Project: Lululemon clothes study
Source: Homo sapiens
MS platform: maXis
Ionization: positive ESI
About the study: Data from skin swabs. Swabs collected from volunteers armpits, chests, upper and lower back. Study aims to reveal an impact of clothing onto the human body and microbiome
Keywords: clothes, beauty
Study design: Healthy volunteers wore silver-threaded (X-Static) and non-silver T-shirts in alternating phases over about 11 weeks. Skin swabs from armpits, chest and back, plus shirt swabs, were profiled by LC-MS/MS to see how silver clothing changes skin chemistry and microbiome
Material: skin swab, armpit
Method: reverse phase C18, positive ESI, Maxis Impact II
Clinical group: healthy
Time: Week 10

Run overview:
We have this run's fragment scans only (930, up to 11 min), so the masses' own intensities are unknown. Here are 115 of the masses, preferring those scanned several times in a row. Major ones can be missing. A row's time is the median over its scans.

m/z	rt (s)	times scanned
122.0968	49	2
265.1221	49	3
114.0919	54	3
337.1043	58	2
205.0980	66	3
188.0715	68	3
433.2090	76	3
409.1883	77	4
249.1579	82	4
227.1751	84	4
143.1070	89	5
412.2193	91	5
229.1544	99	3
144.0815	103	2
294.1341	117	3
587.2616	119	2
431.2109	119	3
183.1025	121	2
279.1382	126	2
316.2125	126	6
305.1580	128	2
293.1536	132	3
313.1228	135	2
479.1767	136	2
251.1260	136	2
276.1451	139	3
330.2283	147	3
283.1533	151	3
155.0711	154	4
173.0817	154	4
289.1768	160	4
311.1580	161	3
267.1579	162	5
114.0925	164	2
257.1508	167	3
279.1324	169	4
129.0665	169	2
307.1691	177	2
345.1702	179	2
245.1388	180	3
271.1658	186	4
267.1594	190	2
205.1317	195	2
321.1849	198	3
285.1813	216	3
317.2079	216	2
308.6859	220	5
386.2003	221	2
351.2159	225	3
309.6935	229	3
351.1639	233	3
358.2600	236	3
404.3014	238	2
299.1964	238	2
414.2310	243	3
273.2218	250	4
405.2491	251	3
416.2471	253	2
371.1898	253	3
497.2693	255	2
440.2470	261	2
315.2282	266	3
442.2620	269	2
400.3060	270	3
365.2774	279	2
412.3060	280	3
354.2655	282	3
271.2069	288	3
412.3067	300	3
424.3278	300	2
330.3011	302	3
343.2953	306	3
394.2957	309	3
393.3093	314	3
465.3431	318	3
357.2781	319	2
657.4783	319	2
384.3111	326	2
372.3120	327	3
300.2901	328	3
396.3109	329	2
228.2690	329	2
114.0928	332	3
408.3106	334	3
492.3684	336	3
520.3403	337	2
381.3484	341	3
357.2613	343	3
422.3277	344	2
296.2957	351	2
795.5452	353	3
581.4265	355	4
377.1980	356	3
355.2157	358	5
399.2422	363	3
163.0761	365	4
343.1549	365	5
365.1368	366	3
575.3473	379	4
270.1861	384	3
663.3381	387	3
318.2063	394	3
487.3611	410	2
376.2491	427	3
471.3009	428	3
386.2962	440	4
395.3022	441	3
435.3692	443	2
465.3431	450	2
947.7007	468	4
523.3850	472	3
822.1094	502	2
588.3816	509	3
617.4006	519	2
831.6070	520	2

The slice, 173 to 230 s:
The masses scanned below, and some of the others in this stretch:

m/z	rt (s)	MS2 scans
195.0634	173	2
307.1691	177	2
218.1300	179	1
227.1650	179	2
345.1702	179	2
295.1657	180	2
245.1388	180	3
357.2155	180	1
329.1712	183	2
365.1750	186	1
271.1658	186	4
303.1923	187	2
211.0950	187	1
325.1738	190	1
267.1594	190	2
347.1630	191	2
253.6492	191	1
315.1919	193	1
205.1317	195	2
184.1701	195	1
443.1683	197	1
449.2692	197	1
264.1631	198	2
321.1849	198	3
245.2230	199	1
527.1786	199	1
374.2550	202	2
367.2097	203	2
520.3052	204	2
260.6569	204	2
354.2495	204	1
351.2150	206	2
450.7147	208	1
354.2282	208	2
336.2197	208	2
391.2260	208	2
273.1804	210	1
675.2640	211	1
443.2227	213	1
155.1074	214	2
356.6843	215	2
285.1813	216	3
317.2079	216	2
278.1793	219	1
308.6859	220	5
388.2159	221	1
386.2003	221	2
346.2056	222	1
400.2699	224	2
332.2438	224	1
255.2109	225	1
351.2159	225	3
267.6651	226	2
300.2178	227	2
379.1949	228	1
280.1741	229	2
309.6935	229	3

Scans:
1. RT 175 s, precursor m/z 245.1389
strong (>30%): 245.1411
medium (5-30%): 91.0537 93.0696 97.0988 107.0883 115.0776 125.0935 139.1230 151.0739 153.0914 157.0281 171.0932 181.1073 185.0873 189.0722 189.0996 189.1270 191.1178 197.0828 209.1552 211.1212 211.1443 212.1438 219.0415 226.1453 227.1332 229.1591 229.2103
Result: Best ion formula, uncertain: C12H21O5+. This scan alone may not settle the call. Much of the strong signal is not assigned to this ion.

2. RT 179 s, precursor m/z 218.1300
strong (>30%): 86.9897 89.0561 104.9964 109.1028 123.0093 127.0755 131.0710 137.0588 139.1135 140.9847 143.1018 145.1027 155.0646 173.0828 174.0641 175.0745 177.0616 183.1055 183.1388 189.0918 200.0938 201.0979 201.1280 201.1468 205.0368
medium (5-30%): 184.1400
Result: Low-mass fragments fit 139.1135 C9H15O+, 109.1028 C8H13+.

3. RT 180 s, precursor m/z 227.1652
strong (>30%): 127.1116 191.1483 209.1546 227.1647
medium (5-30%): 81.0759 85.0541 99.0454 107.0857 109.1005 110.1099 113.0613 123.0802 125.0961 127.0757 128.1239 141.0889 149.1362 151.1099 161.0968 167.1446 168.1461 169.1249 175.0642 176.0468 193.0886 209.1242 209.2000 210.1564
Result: Best ion formula, uncertain: C13H23O3+.
Peaks:
- m/z 99.0454 C5H7O2+
- m/z 107.0857 C8H11+
- m/z 109.1005 C8H13+
- m/z 113.0613 C6H9O2+
- m/z 123.0802 C8H11O+
- m/z 125.0961 C8H13O+
- m/z 127.0757 C7H11O2+
- m/z 127.1116 C8H15O+
- m/z 161.0968 C11H13O+
- m/z 167.1446 C11H19O+
- m/z 209.1546 C13H21O2+
- m/z 227.1647 C13H23O3+ (precursor)

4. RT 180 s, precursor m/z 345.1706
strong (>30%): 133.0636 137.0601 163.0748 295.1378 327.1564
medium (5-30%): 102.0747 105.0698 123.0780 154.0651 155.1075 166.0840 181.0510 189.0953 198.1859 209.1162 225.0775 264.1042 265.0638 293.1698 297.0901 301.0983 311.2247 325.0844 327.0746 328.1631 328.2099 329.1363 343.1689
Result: Composition C20H25O5+; not identified further. Much of the strong signal is not assigned to this ion.

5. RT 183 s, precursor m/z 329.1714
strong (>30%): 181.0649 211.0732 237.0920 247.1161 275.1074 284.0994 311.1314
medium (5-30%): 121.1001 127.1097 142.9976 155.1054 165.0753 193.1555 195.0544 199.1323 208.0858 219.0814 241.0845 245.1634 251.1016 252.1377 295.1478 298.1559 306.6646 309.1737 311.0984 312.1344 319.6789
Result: Best ion formula, uncertain: C15H25N2O6+. This scan alone may not settle the call.

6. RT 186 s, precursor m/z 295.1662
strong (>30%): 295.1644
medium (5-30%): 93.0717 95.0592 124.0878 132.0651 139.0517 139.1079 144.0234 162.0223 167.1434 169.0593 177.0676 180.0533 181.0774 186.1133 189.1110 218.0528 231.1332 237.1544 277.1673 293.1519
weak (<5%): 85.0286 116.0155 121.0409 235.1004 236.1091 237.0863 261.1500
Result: Likely formula C15H22N2O4 ([M+H]+, ion C15H23N2O4+). This scan alone may not settle the call.
Peaks:
- m/z 85.0286 C4H5O2+
- m/z 93.0717 C7H9+
- m/z 95.0592 C5H7N2+
- m/z 121.0409 C6H5N2O+
- m/z 132.0651 C5H10NO3+
- m/z 139.0517 C6H7N2O2+
- m/z 167.1434 C11H19O+
- m/z 169.0593 C7H9N2O3+
- m/z 177.0676 C9H9N2O2+
- m/z 181.0774 C12H9N2+
- m/z 186.1133 C9H16NO3+
- m/z 189.1110 C9H17O4+
- m/z 231.1332 C10H19N2O4+
- m/z 237.0863 C11H13N2O4+
- m/z 295.1644 C15H23N2O4+ (precursor)

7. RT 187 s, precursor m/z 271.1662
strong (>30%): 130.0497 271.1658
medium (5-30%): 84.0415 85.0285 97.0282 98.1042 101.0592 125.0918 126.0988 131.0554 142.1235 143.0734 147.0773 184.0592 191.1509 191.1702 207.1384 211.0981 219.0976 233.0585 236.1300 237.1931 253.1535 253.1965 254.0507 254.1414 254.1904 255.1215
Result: Likely formula C13H22N2O4 ([M+H]+, ion C13H23N2O4+). Likely class: Carboxylic acids and derivatives.
Peaks:
- m/z 85.0285 C4H5O2+
- m/z 97.0282 C5H5O2+
- m/z 101.0592 C5H9O2+
- m/z 130.0497 C5H8NO3+
- m/z 142.1235 C8H16NO+
- m/z 147.0773 C5H11N2O3+
- m/z 184.0592 C8H10NO4+
- m/z 211.0981 C11H15O4+
- m/z 236.1300 C13H18NO3+
- m/z 253.1535 C13H21N2O3+
- m/z 254.1414 C13H20NO4+
- m/z 271.1658 C13H23N2O4+ (precursor)

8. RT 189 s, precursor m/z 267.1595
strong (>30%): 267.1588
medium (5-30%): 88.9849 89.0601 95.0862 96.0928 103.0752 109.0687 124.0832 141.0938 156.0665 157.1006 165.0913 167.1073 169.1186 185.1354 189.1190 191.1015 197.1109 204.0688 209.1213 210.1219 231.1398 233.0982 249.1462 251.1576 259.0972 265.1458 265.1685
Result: Likely formula C15H22O4 ([M+H]+, ion C15H23O4+).

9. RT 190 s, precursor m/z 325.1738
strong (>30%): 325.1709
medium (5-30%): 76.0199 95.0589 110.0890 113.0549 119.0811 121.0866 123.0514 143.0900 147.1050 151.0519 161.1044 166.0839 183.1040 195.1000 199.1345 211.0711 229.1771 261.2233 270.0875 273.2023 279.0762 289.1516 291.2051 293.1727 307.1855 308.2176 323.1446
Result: Likely formula C14H26N2O5 ([M+Na]+, ion C14H26N2NaO5+). This ion alone may not settle the call.
Peaks:
- m/z 119.0811 C4H11N2O2+
- m/z 121.0866 C5H13O3+
- m/z 123.0514 C4H8N2NaO+
- m/z 161.1044 C8H14N2Na+
- m/z 166.0839 C7H13NNaO2+
- m/z 199.1345 C11H19O3+
- m/z 325.1709 C14H26N2NaO5+ (precursor)

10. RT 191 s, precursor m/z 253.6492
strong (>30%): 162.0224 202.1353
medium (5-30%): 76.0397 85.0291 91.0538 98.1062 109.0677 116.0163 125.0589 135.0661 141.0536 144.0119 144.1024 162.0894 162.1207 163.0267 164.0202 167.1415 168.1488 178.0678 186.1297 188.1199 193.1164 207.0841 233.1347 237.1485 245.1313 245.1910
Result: Unknown.

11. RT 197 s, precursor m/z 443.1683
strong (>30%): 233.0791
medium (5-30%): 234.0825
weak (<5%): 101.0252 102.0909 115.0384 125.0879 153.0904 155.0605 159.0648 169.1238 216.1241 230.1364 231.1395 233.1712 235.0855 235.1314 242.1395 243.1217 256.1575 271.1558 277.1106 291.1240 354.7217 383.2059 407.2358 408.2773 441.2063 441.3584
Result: Best ion formula, uncertain: C22H28NaO8+. This scan alone may not settle the call.

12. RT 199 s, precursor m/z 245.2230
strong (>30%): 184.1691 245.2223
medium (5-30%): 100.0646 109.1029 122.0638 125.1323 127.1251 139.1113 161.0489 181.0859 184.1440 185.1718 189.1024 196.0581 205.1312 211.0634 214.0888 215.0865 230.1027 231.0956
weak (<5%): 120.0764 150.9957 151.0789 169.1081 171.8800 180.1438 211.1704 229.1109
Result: Low-mass fragments fit 125.1323 C9H17+, 109.1029 C8H13+.

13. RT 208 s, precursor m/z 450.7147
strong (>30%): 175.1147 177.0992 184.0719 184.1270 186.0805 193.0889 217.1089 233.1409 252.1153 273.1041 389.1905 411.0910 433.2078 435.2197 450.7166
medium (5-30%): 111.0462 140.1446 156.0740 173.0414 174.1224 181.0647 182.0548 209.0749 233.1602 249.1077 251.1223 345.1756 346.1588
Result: Low-mass fragments fit 140.1446 C9H18N+.

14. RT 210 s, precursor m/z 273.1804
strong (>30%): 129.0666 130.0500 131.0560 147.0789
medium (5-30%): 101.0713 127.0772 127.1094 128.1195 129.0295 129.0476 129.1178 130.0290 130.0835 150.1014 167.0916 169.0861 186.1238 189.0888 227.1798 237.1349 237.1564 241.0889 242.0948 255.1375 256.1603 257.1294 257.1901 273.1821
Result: [M+H]+ of C13H24N2O4; a weak lead is N-octanoylglutamine, CCCCCCCC(=O)NC(CCC(N)=O)C(=O)O or something close to it. Likely class: Carboxylic acids and derivatives.
Peaks:
- m/z 101.0713 C4H9N2O+
- m/z 127.0772 C7H11O2+
- m/z 129.0295 C4H5N2O3+
- m/z 129.0666 C5H9N2O2+
- m/z 130.0500 C5H8NO3+
- m/z 147.0789 C10H11O+
- m/z 169.0861 C9H13O3+
- m/z 189.0888 C7H13N2O4+
- m/z 273.1821 C13H25N2O4+ (precursor)
Ranked candidates for C13H24N2O4 [M+H]+:
- N-octanoylglutamine, CCCCCCCC(=O)NC(CCC(N)=O)C(=O)O: 41%
- other: 59%

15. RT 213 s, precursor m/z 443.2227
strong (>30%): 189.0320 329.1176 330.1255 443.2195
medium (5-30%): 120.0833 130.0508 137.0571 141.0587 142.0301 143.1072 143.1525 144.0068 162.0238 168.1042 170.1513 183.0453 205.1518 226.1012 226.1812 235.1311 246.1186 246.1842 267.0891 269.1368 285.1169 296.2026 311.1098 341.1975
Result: Low-mass fragments fit 143.1525 C8H19N2+.

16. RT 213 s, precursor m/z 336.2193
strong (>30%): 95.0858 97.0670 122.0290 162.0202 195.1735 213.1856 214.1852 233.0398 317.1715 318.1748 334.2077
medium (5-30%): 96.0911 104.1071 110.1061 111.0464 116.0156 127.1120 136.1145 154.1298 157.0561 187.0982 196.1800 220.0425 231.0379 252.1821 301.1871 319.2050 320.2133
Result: Low-mass fragments fit 104.1071 C5H14NO+. Tentative formulas, best first: C16H34NO4S+ 0.09.

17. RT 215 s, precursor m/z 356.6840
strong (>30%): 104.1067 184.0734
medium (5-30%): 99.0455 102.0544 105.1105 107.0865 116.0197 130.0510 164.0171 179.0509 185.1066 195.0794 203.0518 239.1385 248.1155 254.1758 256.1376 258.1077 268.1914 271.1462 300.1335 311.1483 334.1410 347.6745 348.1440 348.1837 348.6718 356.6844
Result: Low-mass fragments fit 107.0865 C8H11+, 104.1067 C5H14NO+, 102.0544 C4H8NO2+.

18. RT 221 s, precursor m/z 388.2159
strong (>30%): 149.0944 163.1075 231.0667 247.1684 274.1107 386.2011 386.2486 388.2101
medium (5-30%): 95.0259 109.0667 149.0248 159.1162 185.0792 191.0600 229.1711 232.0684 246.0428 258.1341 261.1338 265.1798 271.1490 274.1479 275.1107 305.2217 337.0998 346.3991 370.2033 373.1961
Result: Precursor loses H2O to 370.2033. Low-mass fragments fit 109.0667 C7H9O+. Tentative formulas, best first: C19H34NO5S+ 0.43.

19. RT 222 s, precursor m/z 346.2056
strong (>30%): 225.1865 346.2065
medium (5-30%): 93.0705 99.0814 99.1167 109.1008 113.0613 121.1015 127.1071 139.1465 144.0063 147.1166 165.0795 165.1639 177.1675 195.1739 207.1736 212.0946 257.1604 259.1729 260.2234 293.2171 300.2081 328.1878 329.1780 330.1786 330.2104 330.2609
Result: Precursor loses NH3 to 329.1780. Tentative formulas, best first: C17H32NO4S+ 0.59. Assuming C17H32NO4S+: assigned ions: 329.1780 C17H29O4S+, 260.2234 C14H30NO3+, 259.1729 C14H27O2S+, 225.1865 C14H25O2+, 212.0946 C7H18NO4S+, 207.1736 C14H23O+, 195.1739 C13H23O+, 165.1639 C12H21+, 147.1166 C11H15+, 139.1465 C10H19+, 121.1015 C9H13+, 113.0613 C6H9O2+, 109.1008 C8H13+, 99.1167 C7H15+, 99.0814 C6H11O+, 93.0705 C7H9+.

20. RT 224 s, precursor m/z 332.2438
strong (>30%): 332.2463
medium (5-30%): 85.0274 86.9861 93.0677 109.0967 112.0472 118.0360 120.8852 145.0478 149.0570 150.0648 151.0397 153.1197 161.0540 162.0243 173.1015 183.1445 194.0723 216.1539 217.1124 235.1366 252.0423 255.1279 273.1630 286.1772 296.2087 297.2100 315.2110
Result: Best ion formula, uncertain: C17H34NO5+. This scan alone may not settle the call.

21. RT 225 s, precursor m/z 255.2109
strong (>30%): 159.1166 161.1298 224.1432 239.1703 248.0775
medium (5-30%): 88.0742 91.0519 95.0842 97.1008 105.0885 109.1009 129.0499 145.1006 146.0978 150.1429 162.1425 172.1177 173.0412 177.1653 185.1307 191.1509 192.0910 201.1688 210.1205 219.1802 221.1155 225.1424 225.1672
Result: Precursor loses C6H6 to 177.1653. Low-mass fragments fit 97.1008 C7H13+.

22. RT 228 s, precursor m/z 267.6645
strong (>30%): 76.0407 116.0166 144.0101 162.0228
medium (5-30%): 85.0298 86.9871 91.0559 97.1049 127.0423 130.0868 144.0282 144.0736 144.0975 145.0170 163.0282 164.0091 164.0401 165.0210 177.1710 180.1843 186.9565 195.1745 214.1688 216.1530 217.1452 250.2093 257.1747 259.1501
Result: Not annotated.

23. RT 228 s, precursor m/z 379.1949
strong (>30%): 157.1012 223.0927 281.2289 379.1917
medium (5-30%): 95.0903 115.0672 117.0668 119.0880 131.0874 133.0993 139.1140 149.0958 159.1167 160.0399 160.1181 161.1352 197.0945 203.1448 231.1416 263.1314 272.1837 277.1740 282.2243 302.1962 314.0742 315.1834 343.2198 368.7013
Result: Precursor loses HCl to 343.2198.

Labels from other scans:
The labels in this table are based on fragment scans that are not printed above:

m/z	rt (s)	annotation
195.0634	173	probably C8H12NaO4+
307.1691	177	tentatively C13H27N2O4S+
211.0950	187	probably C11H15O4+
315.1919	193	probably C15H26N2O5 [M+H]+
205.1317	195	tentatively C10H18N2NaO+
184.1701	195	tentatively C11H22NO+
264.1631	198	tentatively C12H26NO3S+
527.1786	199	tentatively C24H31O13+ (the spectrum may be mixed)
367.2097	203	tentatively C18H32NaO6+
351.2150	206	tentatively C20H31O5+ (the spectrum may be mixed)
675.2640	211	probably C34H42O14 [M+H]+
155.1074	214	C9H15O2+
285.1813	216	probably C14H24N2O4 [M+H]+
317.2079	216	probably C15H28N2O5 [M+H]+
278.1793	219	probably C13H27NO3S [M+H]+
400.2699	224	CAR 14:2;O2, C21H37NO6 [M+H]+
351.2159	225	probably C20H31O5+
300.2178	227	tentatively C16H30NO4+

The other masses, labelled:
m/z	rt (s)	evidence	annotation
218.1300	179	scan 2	unknown
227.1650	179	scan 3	tentatively C13H23O3+
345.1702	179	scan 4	probably C20H25O5+ (the spectrum may be mixed)
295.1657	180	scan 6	probably C15H22N2O4 [M+H]+
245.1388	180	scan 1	tentatively C12H21O5+ (the spectrum may be mixed)
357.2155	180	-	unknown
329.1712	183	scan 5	tentatively C15H25N2O6+
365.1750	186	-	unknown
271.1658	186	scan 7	probably C13H22N2O4 [M+H]+
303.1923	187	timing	probably [M+H]+ of the molecule that gives 325.1738 (C14H26N2O5)
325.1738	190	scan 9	probably C14H26N2O5 [M+Na]+
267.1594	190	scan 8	probably C15H22O4 [M+H]+
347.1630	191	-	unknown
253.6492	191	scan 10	unknown
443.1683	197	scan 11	tentatively C22H28NaO8+
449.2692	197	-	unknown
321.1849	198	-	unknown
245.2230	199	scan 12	unknown
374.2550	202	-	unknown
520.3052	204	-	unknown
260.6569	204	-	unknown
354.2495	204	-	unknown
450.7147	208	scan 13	unknown
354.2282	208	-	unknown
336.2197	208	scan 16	unknown
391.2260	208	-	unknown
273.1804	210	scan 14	tentatively N-octanoylglutamine or an isomer, C13H24N2O4 [M+H]+
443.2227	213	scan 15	unknown
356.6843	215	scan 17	unknown
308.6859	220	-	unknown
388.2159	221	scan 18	unknown
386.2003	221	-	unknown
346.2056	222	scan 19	unknown
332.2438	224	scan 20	tentatively C17H34NO5+
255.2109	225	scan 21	unknown
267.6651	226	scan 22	unknown
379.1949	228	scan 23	unknown
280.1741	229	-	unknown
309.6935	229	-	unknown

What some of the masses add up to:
- At 190 s, 2 masses probably come from one molecule, C14H26N2O5: 325.1738 [M+Na]+ and 303.1923 [M+H]+.